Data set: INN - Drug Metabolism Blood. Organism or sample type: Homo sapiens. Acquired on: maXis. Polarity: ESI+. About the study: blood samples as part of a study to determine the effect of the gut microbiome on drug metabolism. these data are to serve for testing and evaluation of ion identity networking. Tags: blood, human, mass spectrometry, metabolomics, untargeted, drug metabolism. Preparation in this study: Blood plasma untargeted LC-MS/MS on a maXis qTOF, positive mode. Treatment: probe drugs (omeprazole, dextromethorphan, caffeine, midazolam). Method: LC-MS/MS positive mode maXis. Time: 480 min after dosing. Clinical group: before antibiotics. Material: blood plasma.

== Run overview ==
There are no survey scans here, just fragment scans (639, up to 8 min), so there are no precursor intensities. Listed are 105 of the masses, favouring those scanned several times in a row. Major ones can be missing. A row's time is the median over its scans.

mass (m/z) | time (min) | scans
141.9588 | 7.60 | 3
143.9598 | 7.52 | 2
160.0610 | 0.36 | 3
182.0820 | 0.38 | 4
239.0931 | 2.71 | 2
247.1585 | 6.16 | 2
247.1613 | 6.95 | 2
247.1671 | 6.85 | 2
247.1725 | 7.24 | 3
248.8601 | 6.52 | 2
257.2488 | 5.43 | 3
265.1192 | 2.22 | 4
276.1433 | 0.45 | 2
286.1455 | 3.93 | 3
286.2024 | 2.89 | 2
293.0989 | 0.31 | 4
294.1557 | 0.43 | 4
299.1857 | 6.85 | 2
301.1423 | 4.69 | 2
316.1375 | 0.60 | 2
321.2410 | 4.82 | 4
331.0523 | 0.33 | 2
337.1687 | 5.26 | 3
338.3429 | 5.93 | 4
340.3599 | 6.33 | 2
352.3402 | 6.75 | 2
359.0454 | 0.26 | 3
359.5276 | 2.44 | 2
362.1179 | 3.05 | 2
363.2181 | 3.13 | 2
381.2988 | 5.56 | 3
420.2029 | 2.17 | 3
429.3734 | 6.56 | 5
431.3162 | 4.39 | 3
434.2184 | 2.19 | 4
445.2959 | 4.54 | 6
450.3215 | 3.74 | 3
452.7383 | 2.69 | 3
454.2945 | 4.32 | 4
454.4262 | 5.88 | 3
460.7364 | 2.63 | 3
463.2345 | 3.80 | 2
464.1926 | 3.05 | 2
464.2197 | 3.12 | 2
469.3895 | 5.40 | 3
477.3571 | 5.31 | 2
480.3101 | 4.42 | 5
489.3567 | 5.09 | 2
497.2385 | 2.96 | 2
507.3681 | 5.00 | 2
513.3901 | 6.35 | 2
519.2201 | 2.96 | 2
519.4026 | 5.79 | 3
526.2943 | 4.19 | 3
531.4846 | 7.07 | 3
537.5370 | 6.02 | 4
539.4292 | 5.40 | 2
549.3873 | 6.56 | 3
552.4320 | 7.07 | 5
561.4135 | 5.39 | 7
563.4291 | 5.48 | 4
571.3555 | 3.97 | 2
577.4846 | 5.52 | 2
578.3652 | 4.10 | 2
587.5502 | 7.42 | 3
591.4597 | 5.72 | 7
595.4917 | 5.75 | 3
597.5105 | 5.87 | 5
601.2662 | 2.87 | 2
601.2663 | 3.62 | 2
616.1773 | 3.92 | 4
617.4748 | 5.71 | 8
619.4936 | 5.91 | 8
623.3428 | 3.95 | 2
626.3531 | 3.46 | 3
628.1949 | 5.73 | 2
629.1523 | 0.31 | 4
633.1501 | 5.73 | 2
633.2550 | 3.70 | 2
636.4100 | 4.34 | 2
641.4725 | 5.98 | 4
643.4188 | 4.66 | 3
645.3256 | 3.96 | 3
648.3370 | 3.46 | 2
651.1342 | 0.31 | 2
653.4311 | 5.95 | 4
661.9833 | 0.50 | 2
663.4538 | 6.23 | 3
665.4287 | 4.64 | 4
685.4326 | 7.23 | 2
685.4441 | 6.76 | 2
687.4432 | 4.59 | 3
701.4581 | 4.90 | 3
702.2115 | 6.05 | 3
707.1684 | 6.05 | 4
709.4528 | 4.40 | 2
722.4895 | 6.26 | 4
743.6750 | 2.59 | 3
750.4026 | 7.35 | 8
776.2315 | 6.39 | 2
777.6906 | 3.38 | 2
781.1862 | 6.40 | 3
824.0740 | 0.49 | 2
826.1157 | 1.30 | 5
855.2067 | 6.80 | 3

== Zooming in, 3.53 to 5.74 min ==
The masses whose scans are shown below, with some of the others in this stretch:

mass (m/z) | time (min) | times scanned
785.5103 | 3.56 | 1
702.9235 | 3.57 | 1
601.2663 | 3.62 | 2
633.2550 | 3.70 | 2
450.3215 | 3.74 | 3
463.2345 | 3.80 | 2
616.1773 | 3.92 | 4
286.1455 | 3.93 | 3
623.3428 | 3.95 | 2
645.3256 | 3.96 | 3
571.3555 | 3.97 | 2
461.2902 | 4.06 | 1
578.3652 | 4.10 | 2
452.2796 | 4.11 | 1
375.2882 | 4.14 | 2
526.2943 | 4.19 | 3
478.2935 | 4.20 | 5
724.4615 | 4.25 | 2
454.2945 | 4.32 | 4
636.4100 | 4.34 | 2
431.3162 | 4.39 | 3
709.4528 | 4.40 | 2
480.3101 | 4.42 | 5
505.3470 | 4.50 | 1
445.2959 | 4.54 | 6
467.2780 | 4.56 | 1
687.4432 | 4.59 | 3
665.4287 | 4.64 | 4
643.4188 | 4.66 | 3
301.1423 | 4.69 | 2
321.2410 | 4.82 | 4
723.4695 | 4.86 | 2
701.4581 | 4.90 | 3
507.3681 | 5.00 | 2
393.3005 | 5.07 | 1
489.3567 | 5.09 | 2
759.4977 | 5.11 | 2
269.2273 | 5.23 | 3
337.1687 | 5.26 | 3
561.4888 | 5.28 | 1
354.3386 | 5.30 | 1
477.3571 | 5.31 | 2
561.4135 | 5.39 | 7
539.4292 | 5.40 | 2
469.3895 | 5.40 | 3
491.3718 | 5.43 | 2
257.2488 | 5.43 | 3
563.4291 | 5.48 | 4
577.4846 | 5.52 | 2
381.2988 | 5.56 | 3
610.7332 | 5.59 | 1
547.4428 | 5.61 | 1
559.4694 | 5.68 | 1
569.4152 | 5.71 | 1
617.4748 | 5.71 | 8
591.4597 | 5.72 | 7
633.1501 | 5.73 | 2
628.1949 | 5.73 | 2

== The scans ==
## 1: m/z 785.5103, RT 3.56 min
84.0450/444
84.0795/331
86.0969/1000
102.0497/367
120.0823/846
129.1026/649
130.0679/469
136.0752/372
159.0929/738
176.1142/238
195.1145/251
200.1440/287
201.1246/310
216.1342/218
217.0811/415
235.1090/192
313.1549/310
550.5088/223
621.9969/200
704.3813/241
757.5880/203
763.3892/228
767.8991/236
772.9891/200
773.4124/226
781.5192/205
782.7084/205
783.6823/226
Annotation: Fragments with one fitting formula: 86.0969 C5H12N+, 84.0795 C5H10N+, 84.0450 C4H6NO+. Formula: undetermined. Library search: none.

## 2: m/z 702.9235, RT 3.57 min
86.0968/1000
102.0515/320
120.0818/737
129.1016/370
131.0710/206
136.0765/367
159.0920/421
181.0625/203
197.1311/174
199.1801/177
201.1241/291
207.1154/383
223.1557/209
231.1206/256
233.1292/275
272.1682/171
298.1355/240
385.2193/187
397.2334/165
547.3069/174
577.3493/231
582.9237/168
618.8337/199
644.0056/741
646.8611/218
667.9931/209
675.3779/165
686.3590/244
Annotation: Losses from the precursor: C4H8 to 646.8611. Fragments with one fitting formula: 86.0968 C5H12N+. Formula: undetermined. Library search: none.

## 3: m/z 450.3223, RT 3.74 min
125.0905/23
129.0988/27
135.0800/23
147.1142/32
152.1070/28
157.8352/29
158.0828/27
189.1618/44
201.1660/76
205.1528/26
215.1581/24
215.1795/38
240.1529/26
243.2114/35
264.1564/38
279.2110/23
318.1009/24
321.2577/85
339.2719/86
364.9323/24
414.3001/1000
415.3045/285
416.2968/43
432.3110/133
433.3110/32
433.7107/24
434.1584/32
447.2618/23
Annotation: Glycoursodeoxycholic acid, CC(CCC(=O)NCC(=O)O)C1CCC2C3C(O)CC4CC(O)CCC4(C)C3CCC12C or a close isomer (C26H43NO5, [M+H]+). Estimated probability 0.95.
Assigned peaks: 189.1618 C14H21+ | 201.1660 C15H21+ | 321.2577 C24H33+ | 339.2719 C24H35O+ | 414.3001 C26H40NO3+ loss of 2 H2O | 432.3110 C26H42NO4+ loss of H2O

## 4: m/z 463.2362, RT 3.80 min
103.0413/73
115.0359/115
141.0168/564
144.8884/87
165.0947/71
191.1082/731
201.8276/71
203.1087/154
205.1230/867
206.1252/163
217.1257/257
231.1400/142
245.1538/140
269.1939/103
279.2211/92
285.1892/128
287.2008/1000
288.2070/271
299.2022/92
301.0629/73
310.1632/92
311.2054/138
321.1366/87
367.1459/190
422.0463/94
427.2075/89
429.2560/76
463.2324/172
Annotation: The ion is C25H35O8+. Estimated probability 0.97.
Assigned peaks: 141.0168 C6H5O4+ | 191.1082 C12H15O2+ | 203.1087 C13H15O2+ | 205.1230 C13H17O2+ | 231.1400 C15H19O2+ | 245.1538 C16H21O2+ | 287.2008 C19H27O2+ loss of C6H8O6 | 299.2022 C20H27O2+ loss of C5H8O6 | 321.1366 C17H21O6+ loss of C8H14O2 | 427.2075 C25H31O6+ loss of 2 H2O | 463.2324 precursor

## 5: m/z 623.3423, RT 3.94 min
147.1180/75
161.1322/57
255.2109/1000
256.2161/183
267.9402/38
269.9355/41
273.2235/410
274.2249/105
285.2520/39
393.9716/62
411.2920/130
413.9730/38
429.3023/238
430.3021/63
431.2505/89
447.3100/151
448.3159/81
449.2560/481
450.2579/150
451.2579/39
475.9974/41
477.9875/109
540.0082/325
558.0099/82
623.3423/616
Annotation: Likely formula C33H50O11 ([M+H]+, ion C33H51O11+). Estimated probability 0.87. Class: Steroids and steroid derivatives.
Assigned peaks: 147.1180 C11H15+ | 161.1322 C12H17+ | 255.2109 C19H27+ | 273.2235 C19H29O+ | 429.3023 C27H41O4+ loss of C6H10O7 | 431.2505 C18H39O11+ loss of C15H12 | 447.3100 C27H43O5+ loss of C6H8O6 | 449.2560 C25H37O7+ loss of C8H14O4 | 623.3423 precursor
Chance of each structure for C33H50O11 [M+H]+: 12% CC1C2C(CC3C4CCC5CC(OC6OC(C(=O)O)C(O)C(O)C6O)CCC5(C)C4CCC32C)OC12CCC(C(=O)O)CO2 (in silico) | 88% not listed

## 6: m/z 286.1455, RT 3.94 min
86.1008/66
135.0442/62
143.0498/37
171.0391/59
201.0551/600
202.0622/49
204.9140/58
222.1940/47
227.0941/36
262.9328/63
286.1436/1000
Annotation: The ion is C17H20NO3+. Estimated probability 1.00. Class: Benzodioxoles.
Assigned peaks: 135.0442 C8H7O2+ loss of C9H13NO | 143.0498 C10H7O+ loss of C7H13NO2 | 201.0551 C12H9O3+ loss of C5H11N | 286.1436 precursor

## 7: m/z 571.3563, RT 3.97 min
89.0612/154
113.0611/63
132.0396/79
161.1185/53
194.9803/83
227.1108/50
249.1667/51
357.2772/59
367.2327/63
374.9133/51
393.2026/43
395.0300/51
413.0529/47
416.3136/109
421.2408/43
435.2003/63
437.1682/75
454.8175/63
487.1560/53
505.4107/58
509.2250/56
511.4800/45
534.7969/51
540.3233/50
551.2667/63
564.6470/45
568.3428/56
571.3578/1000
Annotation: Fragments with one fitting formula: 89.0612 C4H9O2+. Formula: undetermined. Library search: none.

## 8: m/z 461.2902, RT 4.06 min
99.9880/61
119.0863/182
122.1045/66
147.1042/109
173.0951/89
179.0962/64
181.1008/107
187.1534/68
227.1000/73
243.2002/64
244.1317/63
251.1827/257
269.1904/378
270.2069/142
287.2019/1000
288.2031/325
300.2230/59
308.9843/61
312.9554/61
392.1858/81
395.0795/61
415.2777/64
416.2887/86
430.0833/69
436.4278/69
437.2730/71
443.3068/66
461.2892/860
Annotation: Tentative composition C27H41O6+. Estimated probability 0.55.
Assigned peaks: 119.0863 C9H11+ | 173.0951 C12H13O+ | 181.1008 C14H13+ | 251.1827 C12H27O5+ | 269.1904 C19H25O+ loss of C8H16O5 | 287.2019 C19H27O2+ loss of C8H14O4 | 461.2892 precursor

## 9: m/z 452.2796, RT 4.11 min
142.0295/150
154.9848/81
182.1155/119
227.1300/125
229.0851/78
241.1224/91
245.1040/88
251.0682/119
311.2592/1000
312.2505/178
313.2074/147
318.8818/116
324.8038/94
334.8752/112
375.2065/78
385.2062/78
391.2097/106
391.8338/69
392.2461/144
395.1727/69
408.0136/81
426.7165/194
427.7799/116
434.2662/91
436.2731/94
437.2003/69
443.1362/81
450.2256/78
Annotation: Fragments are those of a lysophosphatidylethanolamine. Mass fits LPE 16:1, C21H42NO7P, as [M+H]+. The chain is known only by its carbons and double bonds.
Assigned peaks: 227.1300 C12H19O4+ | 251.0682 C9H16O6P+ | 311.2592 C19H35O3+ loss of C2H8NO4P | 312.2505 C18H34NO3+ loss of C3H9O4P | 434.2662 C21H41NO6P+ loss of H2O

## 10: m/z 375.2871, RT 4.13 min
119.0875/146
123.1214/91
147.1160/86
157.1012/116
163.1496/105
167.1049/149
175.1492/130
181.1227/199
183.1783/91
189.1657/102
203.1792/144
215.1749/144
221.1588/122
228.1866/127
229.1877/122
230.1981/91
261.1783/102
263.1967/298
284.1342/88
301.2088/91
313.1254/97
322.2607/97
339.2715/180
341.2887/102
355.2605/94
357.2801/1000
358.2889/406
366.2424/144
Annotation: Tentative composition C24H39O3+. Estimated probability 0.79. Class: Steroids and steroid derivatives.
Assigned peaks: 119.0875 C9H11+ | 147.1160 C11H15+ | 157.1012 C12H13+ | 163.1496 C12H19+ | 167.1049 C10H15O2+ | 175.1492 C13H19+ | 181.1227 C11H17O2+ loss of C13H22O | 189.1657 C14H21+ loss of C10H18O3 | 203.1792 C15H23+ loss of C9H16O3 | 339.2715 C24H35O+ loss of 2 H2O | 357.2801 C24H37O2+ loss of H2O

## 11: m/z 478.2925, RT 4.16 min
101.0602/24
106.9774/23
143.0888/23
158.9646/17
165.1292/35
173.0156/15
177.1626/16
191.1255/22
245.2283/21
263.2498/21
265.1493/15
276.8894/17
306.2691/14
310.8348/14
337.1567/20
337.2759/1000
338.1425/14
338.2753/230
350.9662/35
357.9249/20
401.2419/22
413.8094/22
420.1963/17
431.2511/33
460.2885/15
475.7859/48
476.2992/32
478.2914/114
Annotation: LPE 18:2, C23H44NO7P, [M+H]+; lysophosphatidylethanolamine by its class-specific fragments.
Assigned peaks: 337.2759 C21H37O3+ loss of C2H8NO4P | 478.2914 precursor

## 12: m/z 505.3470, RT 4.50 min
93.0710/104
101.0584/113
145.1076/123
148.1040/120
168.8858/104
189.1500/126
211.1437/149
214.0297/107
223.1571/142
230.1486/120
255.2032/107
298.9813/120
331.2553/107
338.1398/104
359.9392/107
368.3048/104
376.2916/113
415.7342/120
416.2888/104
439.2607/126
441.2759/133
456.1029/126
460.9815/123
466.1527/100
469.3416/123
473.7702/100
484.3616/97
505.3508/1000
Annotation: Tentative composition C30H49O6+. This scan alone may not settle the call. Much of the strong signal is not assigned to this ion.

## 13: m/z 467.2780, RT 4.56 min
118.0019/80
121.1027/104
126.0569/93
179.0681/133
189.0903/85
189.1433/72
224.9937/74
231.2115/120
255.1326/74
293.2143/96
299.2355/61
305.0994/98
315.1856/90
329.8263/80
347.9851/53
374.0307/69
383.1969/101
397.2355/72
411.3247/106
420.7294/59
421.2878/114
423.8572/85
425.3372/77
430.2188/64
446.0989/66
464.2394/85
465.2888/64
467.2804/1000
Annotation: The ion is C27H40NaO5+. This ion alone may not settle the call.

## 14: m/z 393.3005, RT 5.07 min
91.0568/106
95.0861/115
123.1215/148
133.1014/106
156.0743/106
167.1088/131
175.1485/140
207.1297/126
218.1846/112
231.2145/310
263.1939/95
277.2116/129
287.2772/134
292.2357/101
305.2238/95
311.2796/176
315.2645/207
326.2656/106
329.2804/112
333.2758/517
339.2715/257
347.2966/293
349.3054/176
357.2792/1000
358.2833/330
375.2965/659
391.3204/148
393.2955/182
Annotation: Tentative composition C24H41O4+.

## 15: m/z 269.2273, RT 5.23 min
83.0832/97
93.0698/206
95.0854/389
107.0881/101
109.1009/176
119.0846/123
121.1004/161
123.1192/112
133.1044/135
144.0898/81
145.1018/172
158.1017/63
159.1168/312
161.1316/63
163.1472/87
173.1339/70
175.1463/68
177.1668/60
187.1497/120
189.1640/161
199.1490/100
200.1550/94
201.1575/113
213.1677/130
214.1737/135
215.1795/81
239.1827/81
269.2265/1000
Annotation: The ion is C20H29+. Estimated probability 0.97.
Assigned peaks: 93.0698 C7H9+ loss of C13H20 | 95.0854 C7H11+ loss of C13H18 | 109.1009 C8H13+ loss of C12H16 | 119.0846 C9H11+ loss of C11H18 | 121.1004 C9H13+ loss of C11H16 | 145.1018 C11H13+ loss of C9H16 | 159.1168 C12H15+ loss of C8H14 | 161.1316 C12H17+ loss of C8H12 | 163.1472 C12H19+ loss of C8H10 | 173.1339 C13H17+ loss of C7H12 | 175.1463 C13H19+ loss of C7H10 | 187.1497 C14H19+ loss of C6H10 | 189.1640 C14H21+ loss of C6H8 | 199.1490 C15H19+ loss of C5H10 | 215.1795 C16H23+ loss of C4H6 | 269.2265 precursor

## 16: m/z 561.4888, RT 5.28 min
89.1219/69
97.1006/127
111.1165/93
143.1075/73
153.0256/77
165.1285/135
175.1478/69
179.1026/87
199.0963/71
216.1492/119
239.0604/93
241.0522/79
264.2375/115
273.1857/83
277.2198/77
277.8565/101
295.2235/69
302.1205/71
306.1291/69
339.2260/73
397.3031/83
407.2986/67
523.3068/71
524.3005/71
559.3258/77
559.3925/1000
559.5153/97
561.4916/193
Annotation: Tentative composition C36H65O4+. This scan alone may not settle the call.

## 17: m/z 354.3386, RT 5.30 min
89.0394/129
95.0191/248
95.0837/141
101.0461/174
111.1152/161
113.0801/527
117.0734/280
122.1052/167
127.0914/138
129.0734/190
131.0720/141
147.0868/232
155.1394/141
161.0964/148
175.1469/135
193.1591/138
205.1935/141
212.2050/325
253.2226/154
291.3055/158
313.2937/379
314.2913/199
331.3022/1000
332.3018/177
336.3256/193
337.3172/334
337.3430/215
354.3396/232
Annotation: The ion is C22H44NO2+. This scan alone may not settle the call. Much of the strong signal is not assigned to this ion.

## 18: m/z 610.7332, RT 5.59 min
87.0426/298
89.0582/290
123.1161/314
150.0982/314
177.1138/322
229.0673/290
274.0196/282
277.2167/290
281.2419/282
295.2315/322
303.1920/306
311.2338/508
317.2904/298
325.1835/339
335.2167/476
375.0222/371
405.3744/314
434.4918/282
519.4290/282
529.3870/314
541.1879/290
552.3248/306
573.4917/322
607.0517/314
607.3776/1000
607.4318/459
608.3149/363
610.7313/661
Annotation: Fragments with one fitting formula: 89.0582 C4H9O2+, 87.0426 C4H7O2+. Formula: undetermined. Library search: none.

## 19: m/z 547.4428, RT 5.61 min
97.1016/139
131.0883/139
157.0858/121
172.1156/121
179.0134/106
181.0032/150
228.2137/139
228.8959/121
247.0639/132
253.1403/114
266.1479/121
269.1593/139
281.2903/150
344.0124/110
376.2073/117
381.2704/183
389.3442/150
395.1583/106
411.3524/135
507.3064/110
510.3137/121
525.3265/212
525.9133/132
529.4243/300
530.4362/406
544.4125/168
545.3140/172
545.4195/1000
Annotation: Tentative composition C34H59O5+. This scan alone may not settle the call.

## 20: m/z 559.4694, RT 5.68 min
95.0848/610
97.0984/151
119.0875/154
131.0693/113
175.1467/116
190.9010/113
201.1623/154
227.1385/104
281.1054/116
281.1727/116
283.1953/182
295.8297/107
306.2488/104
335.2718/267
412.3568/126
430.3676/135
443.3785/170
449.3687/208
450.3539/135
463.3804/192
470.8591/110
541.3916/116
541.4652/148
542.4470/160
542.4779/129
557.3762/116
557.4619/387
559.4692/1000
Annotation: Tentative composition C36H63O4+. This scan alone may not settle the call.

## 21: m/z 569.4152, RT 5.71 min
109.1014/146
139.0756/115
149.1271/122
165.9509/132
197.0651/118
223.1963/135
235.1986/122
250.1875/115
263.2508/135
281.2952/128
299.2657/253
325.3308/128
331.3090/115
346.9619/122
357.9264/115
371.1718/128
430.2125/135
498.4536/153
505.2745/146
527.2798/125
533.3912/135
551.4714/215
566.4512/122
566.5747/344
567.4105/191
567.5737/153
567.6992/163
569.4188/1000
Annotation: Tentative composition C34H58NaO5+. This ion alone may not settle the call. Much of the strong signal is not assigned to this ion.

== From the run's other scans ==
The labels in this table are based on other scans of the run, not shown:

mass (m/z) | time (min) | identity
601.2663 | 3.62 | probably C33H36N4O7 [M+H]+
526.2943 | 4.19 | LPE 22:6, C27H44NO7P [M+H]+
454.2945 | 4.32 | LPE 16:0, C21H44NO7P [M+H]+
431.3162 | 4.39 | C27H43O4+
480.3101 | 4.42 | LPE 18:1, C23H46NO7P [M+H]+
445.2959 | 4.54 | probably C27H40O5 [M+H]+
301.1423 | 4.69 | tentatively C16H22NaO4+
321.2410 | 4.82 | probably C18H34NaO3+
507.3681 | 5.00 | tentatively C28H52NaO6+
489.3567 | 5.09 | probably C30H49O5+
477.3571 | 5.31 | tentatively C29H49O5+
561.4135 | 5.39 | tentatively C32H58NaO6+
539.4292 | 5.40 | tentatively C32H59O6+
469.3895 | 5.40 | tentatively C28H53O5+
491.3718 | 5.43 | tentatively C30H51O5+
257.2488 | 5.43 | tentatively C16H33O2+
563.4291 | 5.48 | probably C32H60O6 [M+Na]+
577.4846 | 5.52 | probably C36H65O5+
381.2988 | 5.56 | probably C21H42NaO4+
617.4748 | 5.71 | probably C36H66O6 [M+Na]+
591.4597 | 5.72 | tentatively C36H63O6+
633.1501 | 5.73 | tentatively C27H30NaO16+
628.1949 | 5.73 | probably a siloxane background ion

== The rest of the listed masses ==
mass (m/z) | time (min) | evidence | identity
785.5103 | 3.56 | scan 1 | not assigned
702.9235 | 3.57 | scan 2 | not assigned
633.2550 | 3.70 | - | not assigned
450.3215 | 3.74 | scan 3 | Glycoursodeoxycholic acid or an isomer, C26H43NO5 [M+H]+
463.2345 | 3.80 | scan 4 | C25H35O8+
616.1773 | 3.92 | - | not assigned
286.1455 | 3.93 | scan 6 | C17H20NO3+
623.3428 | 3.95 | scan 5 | probably C33H50O11 [M+H]+
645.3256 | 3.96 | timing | probably [M+Na]+ of the molecule that gives 623.3428 (C33H50O11)
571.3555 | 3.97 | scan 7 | not assigned
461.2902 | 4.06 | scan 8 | tentatively C27H41O6+
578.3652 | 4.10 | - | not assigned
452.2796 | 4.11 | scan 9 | LPE 16:1, C21H42NO7P [M+H]+
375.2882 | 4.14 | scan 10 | tentatively C24H39O3+
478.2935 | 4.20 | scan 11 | LPE 18:2, C23H44NO7P [M+H]+
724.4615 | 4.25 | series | likely a PEG-type polymer or detergent, in a series 44.026 Da apart in neutral mass
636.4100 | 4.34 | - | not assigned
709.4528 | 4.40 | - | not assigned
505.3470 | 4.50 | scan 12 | tentatively C30H49O6+ (the spectrum may be mixed)
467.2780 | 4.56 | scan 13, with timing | probably [M+Na]+ of the molecule that gives 445.2959 (C27H40O5)
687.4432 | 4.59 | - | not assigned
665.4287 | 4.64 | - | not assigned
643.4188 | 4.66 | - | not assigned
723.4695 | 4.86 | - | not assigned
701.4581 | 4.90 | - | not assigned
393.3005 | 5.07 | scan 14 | tentatively C24H41O4+
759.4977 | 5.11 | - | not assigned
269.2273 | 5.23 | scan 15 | C20H29+
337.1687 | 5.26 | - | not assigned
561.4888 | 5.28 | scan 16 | tentatively C36H65O4+
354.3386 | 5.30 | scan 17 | probably C22H44NO2+ (the spectrum may be mixed)
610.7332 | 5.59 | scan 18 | not assigned
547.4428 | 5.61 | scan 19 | tentatively C34H59O5+
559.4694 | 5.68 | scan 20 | tentatively C36H63O4+
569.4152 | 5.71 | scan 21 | tentatively C34H58NaO5+ (the spectrum may be mixed)

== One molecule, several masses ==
- At 3.95 min, 2 masses probably come from one molecule, C33H50O11: 623.3428 [M+H]+ and 645.3256 [M+Na]+.
- At 4.54 min, 2 masses probably come from one molecule, C27H40O5: 445.2959 [M+H]+ and 467.2780 [M+Na]+.